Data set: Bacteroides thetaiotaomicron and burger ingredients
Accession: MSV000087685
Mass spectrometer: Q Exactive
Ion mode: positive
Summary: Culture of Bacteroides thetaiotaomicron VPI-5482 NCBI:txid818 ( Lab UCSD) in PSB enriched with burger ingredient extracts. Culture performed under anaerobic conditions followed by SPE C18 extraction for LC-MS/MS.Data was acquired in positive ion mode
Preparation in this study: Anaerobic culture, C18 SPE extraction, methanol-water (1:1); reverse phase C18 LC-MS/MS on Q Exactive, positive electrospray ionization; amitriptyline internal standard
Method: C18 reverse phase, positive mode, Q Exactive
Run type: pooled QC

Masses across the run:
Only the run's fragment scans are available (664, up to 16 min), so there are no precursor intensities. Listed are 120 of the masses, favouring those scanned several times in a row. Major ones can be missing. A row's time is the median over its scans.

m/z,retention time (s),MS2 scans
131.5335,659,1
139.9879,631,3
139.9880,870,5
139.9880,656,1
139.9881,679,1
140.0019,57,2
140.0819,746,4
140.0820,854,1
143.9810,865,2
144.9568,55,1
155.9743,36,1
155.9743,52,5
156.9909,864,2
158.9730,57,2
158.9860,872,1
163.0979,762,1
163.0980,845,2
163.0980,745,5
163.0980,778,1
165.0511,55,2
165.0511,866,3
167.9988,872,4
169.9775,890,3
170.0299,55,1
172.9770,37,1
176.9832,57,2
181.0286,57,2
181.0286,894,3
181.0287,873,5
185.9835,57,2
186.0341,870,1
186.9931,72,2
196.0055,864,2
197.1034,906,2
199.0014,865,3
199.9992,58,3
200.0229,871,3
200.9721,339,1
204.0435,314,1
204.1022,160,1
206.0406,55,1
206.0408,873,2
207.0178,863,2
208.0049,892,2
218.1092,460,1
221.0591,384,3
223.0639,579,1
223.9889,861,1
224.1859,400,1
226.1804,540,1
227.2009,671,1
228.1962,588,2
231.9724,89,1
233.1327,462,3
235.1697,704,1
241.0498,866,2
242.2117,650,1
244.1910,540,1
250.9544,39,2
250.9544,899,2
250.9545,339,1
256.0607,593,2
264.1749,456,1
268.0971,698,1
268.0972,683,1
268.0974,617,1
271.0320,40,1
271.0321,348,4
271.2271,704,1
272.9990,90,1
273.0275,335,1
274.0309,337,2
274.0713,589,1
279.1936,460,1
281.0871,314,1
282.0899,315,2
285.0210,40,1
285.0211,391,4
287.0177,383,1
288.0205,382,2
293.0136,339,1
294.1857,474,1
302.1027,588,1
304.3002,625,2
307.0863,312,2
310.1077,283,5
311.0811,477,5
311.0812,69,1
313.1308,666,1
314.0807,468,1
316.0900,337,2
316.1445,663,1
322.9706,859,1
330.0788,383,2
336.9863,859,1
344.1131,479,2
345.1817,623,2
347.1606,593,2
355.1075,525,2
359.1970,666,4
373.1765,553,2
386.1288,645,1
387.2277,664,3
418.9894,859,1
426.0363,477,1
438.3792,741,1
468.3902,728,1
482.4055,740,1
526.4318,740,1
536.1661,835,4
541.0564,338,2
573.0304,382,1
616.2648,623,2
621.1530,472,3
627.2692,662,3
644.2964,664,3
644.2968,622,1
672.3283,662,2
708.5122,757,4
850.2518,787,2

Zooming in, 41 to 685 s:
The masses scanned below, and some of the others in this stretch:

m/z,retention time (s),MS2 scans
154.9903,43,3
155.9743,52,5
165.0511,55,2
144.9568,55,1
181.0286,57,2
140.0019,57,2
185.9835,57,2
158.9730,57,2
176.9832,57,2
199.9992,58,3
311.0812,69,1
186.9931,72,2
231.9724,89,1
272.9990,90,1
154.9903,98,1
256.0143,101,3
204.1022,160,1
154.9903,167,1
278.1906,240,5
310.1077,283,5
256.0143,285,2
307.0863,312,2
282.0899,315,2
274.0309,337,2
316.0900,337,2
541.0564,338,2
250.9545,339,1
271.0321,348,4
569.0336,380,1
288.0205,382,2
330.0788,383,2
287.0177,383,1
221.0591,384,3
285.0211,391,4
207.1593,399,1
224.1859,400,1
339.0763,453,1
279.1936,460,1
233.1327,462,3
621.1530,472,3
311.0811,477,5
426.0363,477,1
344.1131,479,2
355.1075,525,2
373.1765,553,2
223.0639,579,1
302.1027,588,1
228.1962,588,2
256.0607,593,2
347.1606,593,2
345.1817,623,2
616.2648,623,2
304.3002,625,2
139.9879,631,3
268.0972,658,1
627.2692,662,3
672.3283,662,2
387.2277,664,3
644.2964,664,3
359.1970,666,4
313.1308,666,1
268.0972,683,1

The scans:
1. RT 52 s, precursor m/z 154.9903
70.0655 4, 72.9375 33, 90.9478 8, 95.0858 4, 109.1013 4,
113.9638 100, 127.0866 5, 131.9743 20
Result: Reads as inorganic or metal-containing ion.

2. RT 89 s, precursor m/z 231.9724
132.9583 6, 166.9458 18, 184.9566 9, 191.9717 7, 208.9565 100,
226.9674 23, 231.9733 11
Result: Reads as inorganic or metal-containing ion.

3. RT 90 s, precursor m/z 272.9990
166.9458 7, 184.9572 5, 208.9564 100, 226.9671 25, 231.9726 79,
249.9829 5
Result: Reads as inorganic or metal-containing ion.

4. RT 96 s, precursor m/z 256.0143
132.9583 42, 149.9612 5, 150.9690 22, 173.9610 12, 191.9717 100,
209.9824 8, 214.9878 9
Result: Reads as inorganic or metal-containing ion.

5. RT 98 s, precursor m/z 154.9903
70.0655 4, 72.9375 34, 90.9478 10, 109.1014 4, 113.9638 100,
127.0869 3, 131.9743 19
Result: Reads as inorganic or metal-containing ion.

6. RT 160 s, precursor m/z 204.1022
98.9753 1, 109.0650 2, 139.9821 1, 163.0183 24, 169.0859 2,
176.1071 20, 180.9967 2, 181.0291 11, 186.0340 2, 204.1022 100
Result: Precursor loses CO to 176.1071.

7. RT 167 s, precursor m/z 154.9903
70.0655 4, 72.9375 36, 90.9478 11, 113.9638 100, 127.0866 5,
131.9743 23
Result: Reads as inorganic or metal-containing ion.

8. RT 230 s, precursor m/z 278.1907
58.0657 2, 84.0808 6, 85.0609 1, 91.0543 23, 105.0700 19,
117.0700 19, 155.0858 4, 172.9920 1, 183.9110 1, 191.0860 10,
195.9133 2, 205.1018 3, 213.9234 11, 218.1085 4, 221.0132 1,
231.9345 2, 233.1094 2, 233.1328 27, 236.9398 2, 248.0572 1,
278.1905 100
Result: Ion formula C20H24N+; adduct and structure open. Class: Dibenzocycloheptenes.
Peak formulas, by exact mass: 58.0657 C3H8N+; 84.0808 C5H10N+ (C15H14 lost); 91.0543 C7H7+ (C13H17N lost); 105.0700 C8H9+ (C12H15N lost); 117.0700 C9H9+ (C11H15N lost); 155.0858 C12H11+ (C8H13N lost); 191.0860 C15H11+ (C5H13N lost); 205.1018 C16H13+ (C4H11N lost); 218.1085 C17H14+•; 233.1328 C18H17+ (C2H7N lost); 278.1905 C20H24N+ precursor

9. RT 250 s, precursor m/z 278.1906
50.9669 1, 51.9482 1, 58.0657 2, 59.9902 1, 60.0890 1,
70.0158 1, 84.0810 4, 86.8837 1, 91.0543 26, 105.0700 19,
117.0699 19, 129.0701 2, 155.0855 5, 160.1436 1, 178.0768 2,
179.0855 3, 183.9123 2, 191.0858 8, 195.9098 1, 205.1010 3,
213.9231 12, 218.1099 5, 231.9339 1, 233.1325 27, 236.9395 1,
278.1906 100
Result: Ion formula C20H24N+; adduct and structure open. Class: Dibenzocycloheptenes.
Peak formulas, by exact mass: 58.0657 C3H8N+; 84.0810 C5H10N+ (C15H14 lost); 91.0543 C7H7+ (C13H17N lost); 105.0700 C8H9+ (C12H15N lost); 117.0699 C9H9+ (C11H15N lost); 129.0701 C10H9+ (C10H15N lost); 155.0855 C12H11+ (C8H13N lost); 179.0855 C14H11+ (C6H13N lost); 191.0858 C15H11+ (C5H13N lost); 205.1010 C16H13+ (C4H11N lost); 218.1099 C17H14+•; 233.1325 C18H17+ (C2H7N lost); 278.1906 C20H24N+ precursor

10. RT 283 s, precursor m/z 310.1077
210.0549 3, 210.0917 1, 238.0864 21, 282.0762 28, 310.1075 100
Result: Tentative composition C18H16NO4+.
Peak formulas, by exact mass: 210.0549 C13H8NO2+ (C5H8O2 lost); 238.0864 C15H12NO2+ (C3H4O2 lost); 282.0762 C16H12NO4+ (C2H4 lost); 310.1075 C18H16NO4+ precursor

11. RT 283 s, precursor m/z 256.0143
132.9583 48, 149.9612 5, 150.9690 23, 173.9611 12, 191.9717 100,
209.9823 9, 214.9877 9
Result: Reads as inorganic or metal-containing ion.

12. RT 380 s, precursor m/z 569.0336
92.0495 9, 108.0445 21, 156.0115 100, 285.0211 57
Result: Ion formula C20H19Cl2N8O4S2+; adduct and structure open.
Peak formulas, by exact mass: 92.0495 C6H6N+; 108.0445 C6H6NO+

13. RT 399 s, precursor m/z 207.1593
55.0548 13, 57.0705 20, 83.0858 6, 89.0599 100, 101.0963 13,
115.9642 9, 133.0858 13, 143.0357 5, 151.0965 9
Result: Ion formula C10H23O4+; adduct and structure open.
Peak formulas, by exact mass: 55.0548 C4H7+; 57.0705 C4H9+ (C6H14O4 lost); 83.0858 C6H11+; 89.0599 C4H9O2+ (C6H14O2 lost); 101.0963 C6H13O+ (C4H10O3 lost); 133.0858 C6H13O3+ (C4H10O lost); 151.0965 C6H15O4+ (C4H8 lost)

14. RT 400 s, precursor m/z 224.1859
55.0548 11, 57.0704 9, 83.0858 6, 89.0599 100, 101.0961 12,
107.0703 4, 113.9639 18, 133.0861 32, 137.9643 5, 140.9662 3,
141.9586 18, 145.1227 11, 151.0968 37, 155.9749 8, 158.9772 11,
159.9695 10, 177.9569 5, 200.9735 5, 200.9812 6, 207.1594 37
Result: [M+NH4]+ of C10H22O4: Triethylene glycol monobutyl ether, CCCCOCCOCCOCCO. Class: Organooxygen compounds.
Peak formulas, by exact mass: 55.0548 C4H7+; 57.0704 C4H9+ (piece *CCCC); 83.0858 C6H11+; 89.0599 C4H9O2+ (piece *CCOCCO); 101.0961 C6H13O+ (piece *CCOCCCC); 145.1227 C8H17O2+ (piece *CCOCCOCCCC); 151.0968 C6H15O4+ (piece *OCCOCCOCCO); 207.1594 C10H23O4+ (NH3 lost)
Structure candidates for C10H22O4 [M+NH4]+, most likely first: Triethylene glycol monobutyl ether, CCCCOCCOCCOCCO (0.99); none of these (0.01)

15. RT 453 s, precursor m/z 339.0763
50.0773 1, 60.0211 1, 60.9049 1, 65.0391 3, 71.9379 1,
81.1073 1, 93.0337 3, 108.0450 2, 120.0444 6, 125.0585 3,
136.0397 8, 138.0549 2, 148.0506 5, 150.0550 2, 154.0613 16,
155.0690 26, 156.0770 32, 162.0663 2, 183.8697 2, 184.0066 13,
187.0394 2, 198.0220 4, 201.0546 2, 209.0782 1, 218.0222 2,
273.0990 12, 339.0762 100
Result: C13H15N4O5S+; most likely C13H14N4O5S as [M+H]+. No structure assigned.
Peak formulas, by exact mass: 65.0391 C5H5+; 93.0337 C6H5O+; 108.0450 C6H6NO+; 120.0444 C7H6NO+; 136.0397 C7H6NO2+; 138.0549 C7H8NO2+; 148.0506 C7H6N3O+ (C6H9NO4S lost); 154.0613 C6H8N3O2+ (C7H7NO3S lost); 155.0690 C6H9N3O2+•; 156.0770 C6H10N3O2+ (C7H5NO3S lost); 162.0663 C8H8N3O+ (C5H7NO4S lost); 184.0066 C7H6NO3S+ (C6H9N3O2 lost); 198.0220 C8H8NO3S+ (C5H7N3O2 lost); 273.0990 C13H13N4O3+ (H2O2S lost); 339.0762 C13H15N4O5S+ precursor
Structure candidates for C13H14N4O5S [M+H]+, most likely first: COc1cc(NS(=O)(=O)c2ccc(NC=O)cc2)nc(OC)n1 (0.49); COc1cc(OC)nc(NS(=O)(=O)c2ccc(NC=O)cc2)n1 (in silico) (0.06); none of these (0.45)

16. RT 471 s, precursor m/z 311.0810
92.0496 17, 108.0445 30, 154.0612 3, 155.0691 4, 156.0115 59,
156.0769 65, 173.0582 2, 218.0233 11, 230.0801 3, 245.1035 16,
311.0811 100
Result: [M+H]+ of Sulfadimethoxine (C12H14N4O4S); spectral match. COc1cc(NS(=O)(=O)c2ccc(N)cc2)nc(OC)n1 Ambiguous: Sulfadoxine (COc1ncnc(NS(=O)(=O)c2ccc(N)cc2)c1OC) fits too.
Peak formulas, by exact mass: 92.0496 C6H6N+; 108.0445 C6H6NO+; 154.0612 C6H8N3O2+ (C6H7NO2S lost); 156.0115 C6H6NO2S+ (C6H9N3O2 lost); 156.0769 C6H10N3O2+ (C6H5NO2S lost); 218.0233 C6H8N3O4S+ (C6H7N lost); 245.1035 C12H13N4O2+ (H2O2S lost); 311.0811 C12H15N4O4S+ precursor

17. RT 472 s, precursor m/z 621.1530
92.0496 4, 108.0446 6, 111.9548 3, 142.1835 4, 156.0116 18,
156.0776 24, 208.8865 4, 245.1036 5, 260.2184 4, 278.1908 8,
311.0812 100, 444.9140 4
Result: Elutes with scan 16, and together they fit one molecule, C12H14N4O4S, as [M+H]+ there and [2M+H]+ here. So this ion is probably C24H29N8O8S2+.
Peak formulas, by exact mass: 92.0496 C6H6N+; 108.0446 C6H6NO+; 156.0116 C6H6NO2S+; 156.0776 C6H10N3O2+

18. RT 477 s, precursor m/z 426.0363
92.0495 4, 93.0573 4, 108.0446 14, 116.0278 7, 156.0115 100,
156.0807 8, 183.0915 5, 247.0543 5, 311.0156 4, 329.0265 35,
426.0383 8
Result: C15H16N5O4S3+; most likely C15H15N5O4S3 as [M+H]+. No structure assigned.
Peak formulas, by exact mass: 108.0446 C6H6NO+; 116.0278 C3H6N3S+; 156.0115 C6H6NO2S+; 156.0807 C11H10N+; 247.0543 C12H11N2O2S+ (C3H5N3O2S2 lost); 426.0383 C15H16N5O4S3+ precursor
Structure candidates for C15H15N5O4S3 [M+H]+, most likely first: Cc1nnc(NS(=O)(=O)c2ccc(NS(=O)(=O)c3ccc(N)cc3)cc2)s1 (in silico) (0.22); none of these (0.78)

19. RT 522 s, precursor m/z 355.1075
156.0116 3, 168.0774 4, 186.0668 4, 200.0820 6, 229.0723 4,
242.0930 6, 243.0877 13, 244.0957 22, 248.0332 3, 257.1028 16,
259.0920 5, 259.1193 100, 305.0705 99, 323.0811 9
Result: C14H19N4O5S+; most likely C14H18N4O5S as [M+H]+. No structure assigned.
Peak formulas, by exact mass: 168.0774 C7H10N3O2+ (C7H9NO3S lost); 186.0668 C10H8N3O+ (C4H11NO4S lost); 200.0820 C11H10N3O+ (C3H9NO4S lost); 242.0930 C13H12N3O2+; 243.0877 C12H11N4O2+; 244.0957 C12H12N4O2+•; 257.1028 C13H13N4O2+; 259.1193 C13H15N4O2+ (CH4O3S lost); 305.0705 C13H13N4O3S+; 323.0811 C13H15N4O4S+ (CH4O lost)

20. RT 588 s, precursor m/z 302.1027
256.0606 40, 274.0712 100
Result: C16H16NO5+; most likely C16H15NO5 as [M+H]+. No structure assigned.
Peak formulas, by exact mass: 256.0606 C14H10NO4+ (C2H6O lost); 274.0712 C14H12NO5+ (C2H4 lost)

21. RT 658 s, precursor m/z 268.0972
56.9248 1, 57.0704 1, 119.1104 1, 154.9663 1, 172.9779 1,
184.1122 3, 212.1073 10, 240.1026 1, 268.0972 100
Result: Ion formula C16H14NO3+; adduct and structure open. Class: Coumarins and derivatives.
Peak formulas, by exact mass: 184.1122 C13H14N+ (C3O3 lost); 212.1073 C14H14NO+ (C2O2 lost); 240.1026 C15H14NO2+ (CO lost); 268.0972 C16H14NO3+ precursor

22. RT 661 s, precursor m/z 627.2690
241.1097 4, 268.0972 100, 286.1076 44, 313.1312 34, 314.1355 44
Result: Ion formula C36H39N2O8+; adduct and structure open.
Peak formulas, by exact mass: 268.0972 C16H14NO3+; 286.1076 C16H16NO4+; 313.1312 C18H19NO4+•; 314.1355 C15H22O7+•

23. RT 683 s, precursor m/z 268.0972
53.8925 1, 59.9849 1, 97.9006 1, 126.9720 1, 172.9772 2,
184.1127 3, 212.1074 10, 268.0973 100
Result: Ion formula C16H14NO3+; adduct and structure open.
Peak formulas, by exact mass: 184.1127 C13H14N+ (C3O3 lost); 212.1074 C14H14NO+ (C2O2 lost); 268.0973 C16H14NO3+ precursor

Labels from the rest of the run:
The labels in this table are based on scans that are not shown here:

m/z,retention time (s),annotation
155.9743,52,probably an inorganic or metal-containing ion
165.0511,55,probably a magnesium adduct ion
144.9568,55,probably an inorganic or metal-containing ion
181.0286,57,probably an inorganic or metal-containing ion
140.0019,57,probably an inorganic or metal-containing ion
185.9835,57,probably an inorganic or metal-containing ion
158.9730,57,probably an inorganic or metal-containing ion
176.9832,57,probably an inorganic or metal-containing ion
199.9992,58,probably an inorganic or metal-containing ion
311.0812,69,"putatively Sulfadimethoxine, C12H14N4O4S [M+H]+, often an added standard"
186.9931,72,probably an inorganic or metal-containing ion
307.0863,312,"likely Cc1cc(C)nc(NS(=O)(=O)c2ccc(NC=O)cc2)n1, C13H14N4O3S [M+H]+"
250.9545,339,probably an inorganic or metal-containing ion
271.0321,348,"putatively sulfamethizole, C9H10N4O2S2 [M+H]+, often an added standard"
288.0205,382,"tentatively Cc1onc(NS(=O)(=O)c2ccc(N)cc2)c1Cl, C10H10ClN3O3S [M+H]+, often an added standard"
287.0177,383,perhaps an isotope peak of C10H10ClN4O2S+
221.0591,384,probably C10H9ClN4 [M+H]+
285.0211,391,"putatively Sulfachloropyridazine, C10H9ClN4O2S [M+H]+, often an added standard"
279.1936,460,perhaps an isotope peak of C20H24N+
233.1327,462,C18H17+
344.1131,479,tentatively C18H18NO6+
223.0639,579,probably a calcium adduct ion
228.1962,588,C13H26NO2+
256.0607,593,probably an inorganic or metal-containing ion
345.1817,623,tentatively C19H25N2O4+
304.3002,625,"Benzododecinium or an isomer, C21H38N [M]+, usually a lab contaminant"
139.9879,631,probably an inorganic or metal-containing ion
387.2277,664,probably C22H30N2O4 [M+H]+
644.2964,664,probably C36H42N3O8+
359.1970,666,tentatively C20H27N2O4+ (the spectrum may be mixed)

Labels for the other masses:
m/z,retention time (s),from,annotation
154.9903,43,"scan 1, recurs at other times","probably an inorganic or metal-containing ion (perhaps background, or a peak's tail)"
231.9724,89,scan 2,probably an inorganic or metal-containing ion
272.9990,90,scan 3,probably an inorganic or metal-containing ion
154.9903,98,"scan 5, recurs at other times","probably an inorganic or metal-containing ion (perhaps background, or a peak's tail)"
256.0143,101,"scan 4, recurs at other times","probably an inorganic or metal-containing ion (perhaps background, or a peak's tail)"
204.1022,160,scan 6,no label
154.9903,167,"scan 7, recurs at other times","probably an inorganic or metal-containing ion (perhaps background, or a peak's tail)"
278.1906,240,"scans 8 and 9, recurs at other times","C20H24N+ (perhaps background, or a peak's tail)"
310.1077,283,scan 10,tentatively C18H16NO4+
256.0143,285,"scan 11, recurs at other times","probably an inorganic or metal-containing ion (perhaps background, or a peak's tail)"
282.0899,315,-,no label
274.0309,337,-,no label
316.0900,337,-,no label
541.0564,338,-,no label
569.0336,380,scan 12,C20H19Cl2N8O4S2+
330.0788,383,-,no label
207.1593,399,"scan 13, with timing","probably [M+H]+ of the molecule that gives 224.1859 (Triethylene glycol monobutyl ether), usually a lab contaminant"
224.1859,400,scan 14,"Triethylene glycol monobutyl ether, C10H22O4 [M+NH4]+, usually a lab contaminant"
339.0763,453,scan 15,probably C13H14N4O5S [M+H]+
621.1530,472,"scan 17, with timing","probably [2M+H]+ of the molecule that gives 311.0811 (putatively Sulfadimethoxine or an isomer), often an added standard"
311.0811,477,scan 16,"putatively Sulfadimethoxine or an isomer, C12H14N4O4S [M+H]+, often an added standard"
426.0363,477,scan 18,probably C15H15N5O4S3 [M+H]+
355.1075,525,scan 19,probably C14H18N4O5S [M+H]+
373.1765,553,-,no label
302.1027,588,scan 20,probably C16H15NO5 [M+H]+
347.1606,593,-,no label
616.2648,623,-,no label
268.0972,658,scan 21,C16H14NO3+
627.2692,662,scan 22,C36H39N2O8+
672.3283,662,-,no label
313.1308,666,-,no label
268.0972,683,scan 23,C16H14NO3+

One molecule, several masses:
- At 400 s, 2 masses probably come from one molecule, Triethylene glycol monobutyl ether (C10H22O4), usually a lab contaminant: 224.1859 [M+NH4]+ and 207.1593 [M+H]+.
- At 477 s, 2 masses probably come from one molecule, putatively Sulfadimethoxine or an isomer (C12H14N4O4S), often an added standard: 311.0811 [M+H]+ and 621.1530 [2M+H]+.